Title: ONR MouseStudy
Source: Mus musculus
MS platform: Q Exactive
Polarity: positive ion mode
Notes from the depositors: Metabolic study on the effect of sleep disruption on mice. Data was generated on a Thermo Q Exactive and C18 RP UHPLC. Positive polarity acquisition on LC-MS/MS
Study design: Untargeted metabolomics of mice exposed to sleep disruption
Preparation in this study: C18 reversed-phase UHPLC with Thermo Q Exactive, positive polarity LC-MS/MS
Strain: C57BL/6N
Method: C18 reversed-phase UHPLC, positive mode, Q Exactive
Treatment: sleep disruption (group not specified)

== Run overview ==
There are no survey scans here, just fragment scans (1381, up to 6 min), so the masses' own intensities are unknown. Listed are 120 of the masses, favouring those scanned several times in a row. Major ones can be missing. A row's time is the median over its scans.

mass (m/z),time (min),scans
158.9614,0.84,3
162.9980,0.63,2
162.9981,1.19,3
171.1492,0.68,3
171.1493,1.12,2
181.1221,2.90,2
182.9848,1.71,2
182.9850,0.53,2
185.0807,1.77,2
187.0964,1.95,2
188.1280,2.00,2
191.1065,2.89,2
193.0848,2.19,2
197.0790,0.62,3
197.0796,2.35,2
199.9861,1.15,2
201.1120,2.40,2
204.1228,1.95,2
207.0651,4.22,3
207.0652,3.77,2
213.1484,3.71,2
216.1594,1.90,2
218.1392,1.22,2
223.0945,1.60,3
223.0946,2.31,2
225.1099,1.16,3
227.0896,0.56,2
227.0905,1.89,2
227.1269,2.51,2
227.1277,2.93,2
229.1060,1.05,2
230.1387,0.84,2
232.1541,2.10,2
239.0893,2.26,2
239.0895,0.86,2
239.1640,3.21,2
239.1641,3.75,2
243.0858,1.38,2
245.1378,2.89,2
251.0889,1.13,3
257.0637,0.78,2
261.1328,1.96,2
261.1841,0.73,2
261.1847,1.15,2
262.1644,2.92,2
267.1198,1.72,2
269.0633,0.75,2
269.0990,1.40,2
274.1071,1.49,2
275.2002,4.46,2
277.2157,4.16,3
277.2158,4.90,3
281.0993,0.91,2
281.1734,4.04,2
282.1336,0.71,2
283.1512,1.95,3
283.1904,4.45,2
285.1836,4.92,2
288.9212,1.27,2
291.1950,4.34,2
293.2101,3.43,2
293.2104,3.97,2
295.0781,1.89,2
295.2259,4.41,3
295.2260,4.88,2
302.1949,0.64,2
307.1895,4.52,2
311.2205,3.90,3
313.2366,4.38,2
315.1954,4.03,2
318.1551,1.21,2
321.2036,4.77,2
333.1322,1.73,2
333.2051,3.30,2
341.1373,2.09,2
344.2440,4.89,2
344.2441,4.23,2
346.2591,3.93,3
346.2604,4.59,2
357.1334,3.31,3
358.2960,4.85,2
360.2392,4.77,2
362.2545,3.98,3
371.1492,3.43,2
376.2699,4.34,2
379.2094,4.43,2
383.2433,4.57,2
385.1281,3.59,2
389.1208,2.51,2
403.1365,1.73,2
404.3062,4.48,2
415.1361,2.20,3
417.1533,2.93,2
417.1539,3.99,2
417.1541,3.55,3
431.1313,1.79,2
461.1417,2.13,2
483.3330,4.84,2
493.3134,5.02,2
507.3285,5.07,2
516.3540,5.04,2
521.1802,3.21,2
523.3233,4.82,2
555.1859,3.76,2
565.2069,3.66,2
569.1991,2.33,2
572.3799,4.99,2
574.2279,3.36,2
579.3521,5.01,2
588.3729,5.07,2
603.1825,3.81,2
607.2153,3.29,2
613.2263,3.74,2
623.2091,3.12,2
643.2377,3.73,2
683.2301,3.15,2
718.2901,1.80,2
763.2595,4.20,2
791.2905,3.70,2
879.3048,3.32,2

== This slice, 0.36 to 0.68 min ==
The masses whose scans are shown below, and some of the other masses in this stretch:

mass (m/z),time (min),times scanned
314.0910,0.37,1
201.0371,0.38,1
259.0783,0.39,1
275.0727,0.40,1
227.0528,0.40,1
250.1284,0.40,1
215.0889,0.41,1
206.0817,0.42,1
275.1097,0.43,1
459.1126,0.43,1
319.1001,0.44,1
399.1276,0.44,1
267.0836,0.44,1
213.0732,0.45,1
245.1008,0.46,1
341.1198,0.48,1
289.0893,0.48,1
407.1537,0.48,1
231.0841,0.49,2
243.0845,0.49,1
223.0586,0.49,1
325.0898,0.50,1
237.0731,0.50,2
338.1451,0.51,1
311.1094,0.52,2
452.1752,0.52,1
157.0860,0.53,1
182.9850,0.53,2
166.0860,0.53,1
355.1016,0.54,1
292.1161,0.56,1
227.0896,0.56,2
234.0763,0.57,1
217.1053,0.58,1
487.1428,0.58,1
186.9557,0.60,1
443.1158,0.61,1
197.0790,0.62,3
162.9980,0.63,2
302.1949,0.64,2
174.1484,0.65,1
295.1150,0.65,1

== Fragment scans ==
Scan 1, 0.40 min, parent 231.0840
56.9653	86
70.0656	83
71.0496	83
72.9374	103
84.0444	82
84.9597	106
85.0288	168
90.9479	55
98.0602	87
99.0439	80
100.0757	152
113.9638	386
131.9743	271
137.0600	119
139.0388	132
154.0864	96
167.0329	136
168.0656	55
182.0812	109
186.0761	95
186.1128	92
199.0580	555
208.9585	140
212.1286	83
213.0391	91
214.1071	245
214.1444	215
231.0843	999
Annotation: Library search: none. No formula scored well. Losses from the precursor: CH4O to 199.0580. Small ions: 84.0444 C4H6NO+, 71.0496 C4H7O+, 70.0656 C4H8N+.

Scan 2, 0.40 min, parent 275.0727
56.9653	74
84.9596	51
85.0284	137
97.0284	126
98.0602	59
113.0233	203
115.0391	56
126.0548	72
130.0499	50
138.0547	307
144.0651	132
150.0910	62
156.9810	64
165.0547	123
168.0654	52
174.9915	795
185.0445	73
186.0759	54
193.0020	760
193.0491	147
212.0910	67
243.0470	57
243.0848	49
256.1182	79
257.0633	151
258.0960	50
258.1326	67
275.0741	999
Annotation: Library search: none. No formula scored well. Losses from the precursor: H2O to 257.0633. Small ions: 144.0651 C6H10NO3+, 115.0391 C5H7O3+, 113.0233 C5H5O3+, 85.0284 C4H5O2+.

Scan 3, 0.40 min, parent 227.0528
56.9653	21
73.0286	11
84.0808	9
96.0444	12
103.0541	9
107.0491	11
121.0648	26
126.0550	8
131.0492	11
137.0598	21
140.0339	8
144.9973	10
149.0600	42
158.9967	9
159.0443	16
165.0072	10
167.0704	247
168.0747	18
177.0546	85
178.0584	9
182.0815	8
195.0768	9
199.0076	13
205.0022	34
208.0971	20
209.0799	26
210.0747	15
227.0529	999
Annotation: Ion formula C8H12NaO6+; adduct and structure open. Another ion of the same compound would help confirm this.

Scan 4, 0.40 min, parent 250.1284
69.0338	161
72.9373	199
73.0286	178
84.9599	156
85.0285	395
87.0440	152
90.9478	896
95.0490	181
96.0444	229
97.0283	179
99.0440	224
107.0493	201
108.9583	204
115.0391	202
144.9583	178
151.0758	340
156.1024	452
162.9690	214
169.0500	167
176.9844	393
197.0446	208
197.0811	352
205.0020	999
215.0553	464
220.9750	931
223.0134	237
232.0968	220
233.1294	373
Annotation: Ion formula C10H20NO6+; adduct and structure open. This scan alone may not settle the call.

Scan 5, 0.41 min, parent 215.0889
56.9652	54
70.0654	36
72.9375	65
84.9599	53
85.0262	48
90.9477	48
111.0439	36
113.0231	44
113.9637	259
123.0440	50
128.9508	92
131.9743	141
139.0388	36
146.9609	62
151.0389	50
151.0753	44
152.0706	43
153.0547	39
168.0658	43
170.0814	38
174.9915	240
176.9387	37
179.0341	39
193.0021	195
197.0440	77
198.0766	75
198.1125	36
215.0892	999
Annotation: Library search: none. No formula scored well. Small ions: 70.0654 C4H8N+.

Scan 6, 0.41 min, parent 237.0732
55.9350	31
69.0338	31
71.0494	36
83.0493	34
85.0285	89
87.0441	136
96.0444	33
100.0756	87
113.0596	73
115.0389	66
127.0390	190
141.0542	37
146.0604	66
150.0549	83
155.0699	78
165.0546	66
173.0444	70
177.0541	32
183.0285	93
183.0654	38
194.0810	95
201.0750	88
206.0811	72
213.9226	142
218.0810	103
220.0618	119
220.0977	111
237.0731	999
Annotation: Tentative composition C10H14NaO5+. (p = 0.60).
Annotated peaks: 69.0338 = C4H5O+ | 71.0494 = C4H7O+ | 83.0493 = C5H7O+ | 85.0285 = C4H5O2+ | 87.0441 = C4H7O2+ | 113.0596 = C6H9O2+ | 115.0389 = C5H7O3+ | 127.0390 = C6H7O3+ | 141.0542 = C7H9O3+ | 155.0699 = C8H11O3+ | 165.0546 = C9H9O3+ | 173.0444 = C7H9O5+ | 177.0541 = C10H9O3+ | 183.0654 = C9H11O4+ | 201.0750 = C9H13O5+ | 237.0731 = C10H14NaO5+ (precursor)

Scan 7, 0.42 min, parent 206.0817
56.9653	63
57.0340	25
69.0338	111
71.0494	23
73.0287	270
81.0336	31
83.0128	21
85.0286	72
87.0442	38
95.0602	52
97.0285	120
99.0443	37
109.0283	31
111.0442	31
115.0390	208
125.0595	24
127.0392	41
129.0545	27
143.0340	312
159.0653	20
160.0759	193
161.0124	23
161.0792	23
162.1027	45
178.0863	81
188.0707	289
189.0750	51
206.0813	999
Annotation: Tentative composition C11H12NO3+. (p = 0.90).
Annotated peaks: 57.0340 = C3H5O+ | 69.0338 = C4H5O+ | 71.0494 = C4H7O+ | 73.0287 = C3H5O2+ | 81.0336 = C5H5O+ | 83.0128 = C4H3O2+ | 85.0286 = C4H5O2+ | 87.0442 = C4H7O2+ | 97.0285 = C5H5O2+ | 99.0443 = C5H7O2+ | 109.0283 = C6H5O2+ | 111.0442 = C6H7O2+ | 115.0390 = C5H7O3+ | 125.0595 = C7H9O2+ | 127.0392 = C6H7O3+ | 129.0545 = C6H9O3+ | 160.0759 = C10H10NO+ | 178.0863 = C10H12NO2+ | 188.0707 = C11H10NO2+ | 206.0813 = C11H12NO3+ (precursor)

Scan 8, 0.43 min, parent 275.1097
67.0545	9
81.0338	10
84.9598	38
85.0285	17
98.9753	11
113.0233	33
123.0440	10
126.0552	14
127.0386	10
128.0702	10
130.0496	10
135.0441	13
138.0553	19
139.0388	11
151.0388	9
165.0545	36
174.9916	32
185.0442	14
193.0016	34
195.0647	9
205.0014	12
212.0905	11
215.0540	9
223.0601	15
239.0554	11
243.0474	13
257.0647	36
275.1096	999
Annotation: Tentative composition C10H20NaO7+. Another ion of the same compound would help confirm this.

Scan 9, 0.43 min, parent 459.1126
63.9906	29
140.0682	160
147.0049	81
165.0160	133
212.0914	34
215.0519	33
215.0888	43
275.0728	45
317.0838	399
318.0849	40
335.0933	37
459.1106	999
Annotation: C17H24NaO13+; most likely C17H24O13 as [M+Na]+. No structure assigned. (p = 0.96).
Annotated peaks: 147.0049 = C6H4NaO3+ | 165.0160 = C6H6NaO4+ | 215.0519 = C7H12NaO6+ | 215.0888 = C8H16NaO5+ | 275.0728 = C9H16NaO8+ | 317.0838 = C11H18NaO9+ | 335.0933 = C11H20NaO10+ | 459.1106 = C17H24NaO13+ (precursor)

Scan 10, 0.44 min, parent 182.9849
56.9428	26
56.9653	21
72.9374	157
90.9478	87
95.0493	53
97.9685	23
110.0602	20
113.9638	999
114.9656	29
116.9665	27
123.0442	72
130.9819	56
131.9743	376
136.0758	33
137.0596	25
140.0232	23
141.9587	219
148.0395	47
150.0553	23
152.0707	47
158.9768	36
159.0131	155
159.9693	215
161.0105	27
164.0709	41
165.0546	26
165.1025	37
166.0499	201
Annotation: Likely inorganic or metal-containing ion. (p = 0.80)

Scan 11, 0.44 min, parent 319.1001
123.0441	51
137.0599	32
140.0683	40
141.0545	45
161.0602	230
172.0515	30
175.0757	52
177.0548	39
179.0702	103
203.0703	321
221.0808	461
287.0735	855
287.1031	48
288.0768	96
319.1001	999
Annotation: C11H20NaO9+; most likely C11H20O9 as [M+Na]+. No structure assigned. Another ion of the same compound would help confirm this. (p = 0.79).
Annotated peaks: 123.0441 = C7H7O2+ | 141.0545 = C7H9O3+ | 161.0602 = C10H9O2+ | 175.0757 = C11H11O2+ | 177.0548 = C10H9O3+ | 179.0702 = C10H11O3+ | 287.0735 = C10H16NaO8+ | 319.1001 = C11H20NaO9+ (precursor)

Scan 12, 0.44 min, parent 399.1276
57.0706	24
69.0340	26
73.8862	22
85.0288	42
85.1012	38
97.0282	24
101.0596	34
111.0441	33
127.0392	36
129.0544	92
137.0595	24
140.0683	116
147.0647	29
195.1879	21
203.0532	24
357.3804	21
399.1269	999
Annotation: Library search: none. No formula scored well. Small ions: 85.1012 C6H13+, 85.0288 C4H5O2+, 69.0340 C4H5O+, 57.0706 C4H9+.

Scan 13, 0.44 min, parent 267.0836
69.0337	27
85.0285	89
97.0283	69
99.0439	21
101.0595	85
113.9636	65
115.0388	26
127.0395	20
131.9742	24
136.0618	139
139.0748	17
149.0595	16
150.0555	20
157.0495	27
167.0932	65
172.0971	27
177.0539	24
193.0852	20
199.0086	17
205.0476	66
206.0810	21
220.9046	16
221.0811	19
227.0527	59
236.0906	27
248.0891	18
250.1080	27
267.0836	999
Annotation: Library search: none. No formula scored well. Small ions: 127.0395 C6H7O3+, 115.0388 C5H7O3+, 85.0285 C4H5O2+.

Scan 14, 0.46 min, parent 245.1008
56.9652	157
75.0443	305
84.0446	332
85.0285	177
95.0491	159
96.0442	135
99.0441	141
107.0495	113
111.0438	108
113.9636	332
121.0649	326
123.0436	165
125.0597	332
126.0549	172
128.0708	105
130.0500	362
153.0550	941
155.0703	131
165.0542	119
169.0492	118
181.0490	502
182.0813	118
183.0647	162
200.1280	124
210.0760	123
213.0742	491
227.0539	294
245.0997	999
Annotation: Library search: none. No formula scored well. Losses from the precursor: CH4O to 213.0742, C6H10O4 to 99.0441. Small ions: 85.0285 C4H5O2+, 84.0446 C4H6NO+, 75.0443 C3H7O2+.

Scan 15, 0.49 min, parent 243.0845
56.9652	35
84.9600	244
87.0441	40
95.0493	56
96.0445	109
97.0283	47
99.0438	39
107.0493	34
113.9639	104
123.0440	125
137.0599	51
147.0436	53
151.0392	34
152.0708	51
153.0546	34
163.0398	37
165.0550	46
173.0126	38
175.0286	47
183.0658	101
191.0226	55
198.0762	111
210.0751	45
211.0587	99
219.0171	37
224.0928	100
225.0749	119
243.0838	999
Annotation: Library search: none. No formula scored well. Losses from the precursor: H2O to 225.0749, CH4O to 211.0587. Small ions: 87.0441 C4H7O2+.

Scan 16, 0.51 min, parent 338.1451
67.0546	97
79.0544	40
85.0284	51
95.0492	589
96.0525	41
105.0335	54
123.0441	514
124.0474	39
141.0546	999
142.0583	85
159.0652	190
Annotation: C13H24NO9+; most likely C13H20O9 as [M+NH4]+. No structure assigned. (p = 0.99).
Annotated peaks: 67.0546 = C5H7+ | 79.0544 = C6H7+ | 85.0284 = C4H5O2+ | 95.0492 = C6H7O+ | 105.0335 = C7H5O+ | 123.0441 = C7H7O2+ | 141.0546 = C7H9O3+ | 159.0652 = C7H11O4+

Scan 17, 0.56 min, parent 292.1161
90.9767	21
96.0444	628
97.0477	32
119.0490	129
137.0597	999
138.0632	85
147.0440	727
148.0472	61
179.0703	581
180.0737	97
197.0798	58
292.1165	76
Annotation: Tentative composition C15H18NO5+. (p = 0.57).
Annotated peaks: 96.0444 = C5H6NO+ | 119.0490 = C8H7O+ | 137.0597 = C8H9O2+ | 147.0440 = C9H7O2+ | 179.0703 = C10H11O3+ | 197.0798 = C10H13O4+ | 292.1165 = C15H18NO5+ (precursor)

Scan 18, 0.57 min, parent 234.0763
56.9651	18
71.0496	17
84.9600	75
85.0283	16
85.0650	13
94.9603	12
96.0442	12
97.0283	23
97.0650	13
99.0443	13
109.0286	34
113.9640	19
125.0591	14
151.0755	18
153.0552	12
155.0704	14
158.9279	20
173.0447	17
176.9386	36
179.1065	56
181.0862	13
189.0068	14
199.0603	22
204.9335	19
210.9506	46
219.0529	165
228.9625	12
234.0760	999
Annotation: Tentative composition C12H12NO4+.

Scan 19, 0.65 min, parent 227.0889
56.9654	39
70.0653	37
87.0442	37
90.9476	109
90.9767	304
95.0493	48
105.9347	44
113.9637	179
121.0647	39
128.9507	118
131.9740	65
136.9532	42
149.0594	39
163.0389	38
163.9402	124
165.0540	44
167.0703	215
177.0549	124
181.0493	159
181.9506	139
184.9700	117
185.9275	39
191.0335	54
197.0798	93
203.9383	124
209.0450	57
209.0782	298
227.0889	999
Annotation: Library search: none. No formula scored well. Losses from the precursor: H2O to 209.0782, CH2O to 197.0798. Small ions: 87.0442 C4H7O2+, 70.0653 C4H8N+.

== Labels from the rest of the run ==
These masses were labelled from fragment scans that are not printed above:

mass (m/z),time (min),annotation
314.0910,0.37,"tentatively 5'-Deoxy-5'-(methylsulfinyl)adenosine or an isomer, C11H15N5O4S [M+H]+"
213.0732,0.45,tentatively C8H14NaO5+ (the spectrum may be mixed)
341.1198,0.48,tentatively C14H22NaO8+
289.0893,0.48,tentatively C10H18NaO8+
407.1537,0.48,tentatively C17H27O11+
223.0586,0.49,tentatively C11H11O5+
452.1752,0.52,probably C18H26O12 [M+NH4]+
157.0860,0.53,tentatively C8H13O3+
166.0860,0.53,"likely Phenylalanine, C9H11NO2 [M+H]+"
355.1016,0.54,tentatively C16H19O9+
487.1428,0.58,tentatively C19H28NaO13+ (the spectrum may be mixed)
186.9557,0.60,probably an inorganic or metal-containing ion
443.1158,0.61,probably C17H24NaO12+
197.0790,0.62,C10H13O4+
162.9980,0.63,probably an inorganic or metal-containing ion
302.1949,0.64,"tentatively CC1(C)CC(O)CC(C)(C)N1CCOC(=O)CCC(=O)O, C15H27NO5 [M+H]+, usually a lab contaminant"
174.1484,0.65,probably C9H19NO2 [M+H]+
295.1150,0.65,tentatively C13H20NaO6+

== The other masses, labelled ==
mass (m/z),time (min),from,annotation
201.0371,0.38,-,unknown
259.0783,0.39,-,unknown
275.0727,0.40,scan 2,unknown
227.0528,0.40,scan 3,probably C8H12NaO6+
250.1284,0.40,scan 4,probably C10H20NO6+
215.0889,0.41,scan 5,unknown
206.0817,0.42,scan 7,tentatively C11H12NO3+
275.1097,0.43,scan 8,tentatively C10H20NaO7+
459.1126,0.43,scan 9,probably C17H24O13 [M+Na]+
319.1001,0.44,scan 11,probably C11H20O9 [M+Na]+
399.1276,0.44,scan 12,unknown
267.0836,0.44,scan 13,unknown
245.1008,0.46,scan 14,unknown
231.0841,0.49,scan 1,unknown
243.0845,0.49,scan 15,unknown
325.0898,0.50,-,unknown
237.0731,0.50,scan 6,tentatively C10H14NaO5+
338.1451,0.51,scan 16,probably C13H20O9 [M+NH4]+
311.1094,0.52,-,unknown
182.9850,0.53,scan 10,probably an inorganic or metal-containing ion
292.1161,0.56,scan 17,tentatively C15H18NO5+
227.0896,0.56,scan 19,unknown
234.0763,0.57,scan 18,tentatively C12H12NO4+
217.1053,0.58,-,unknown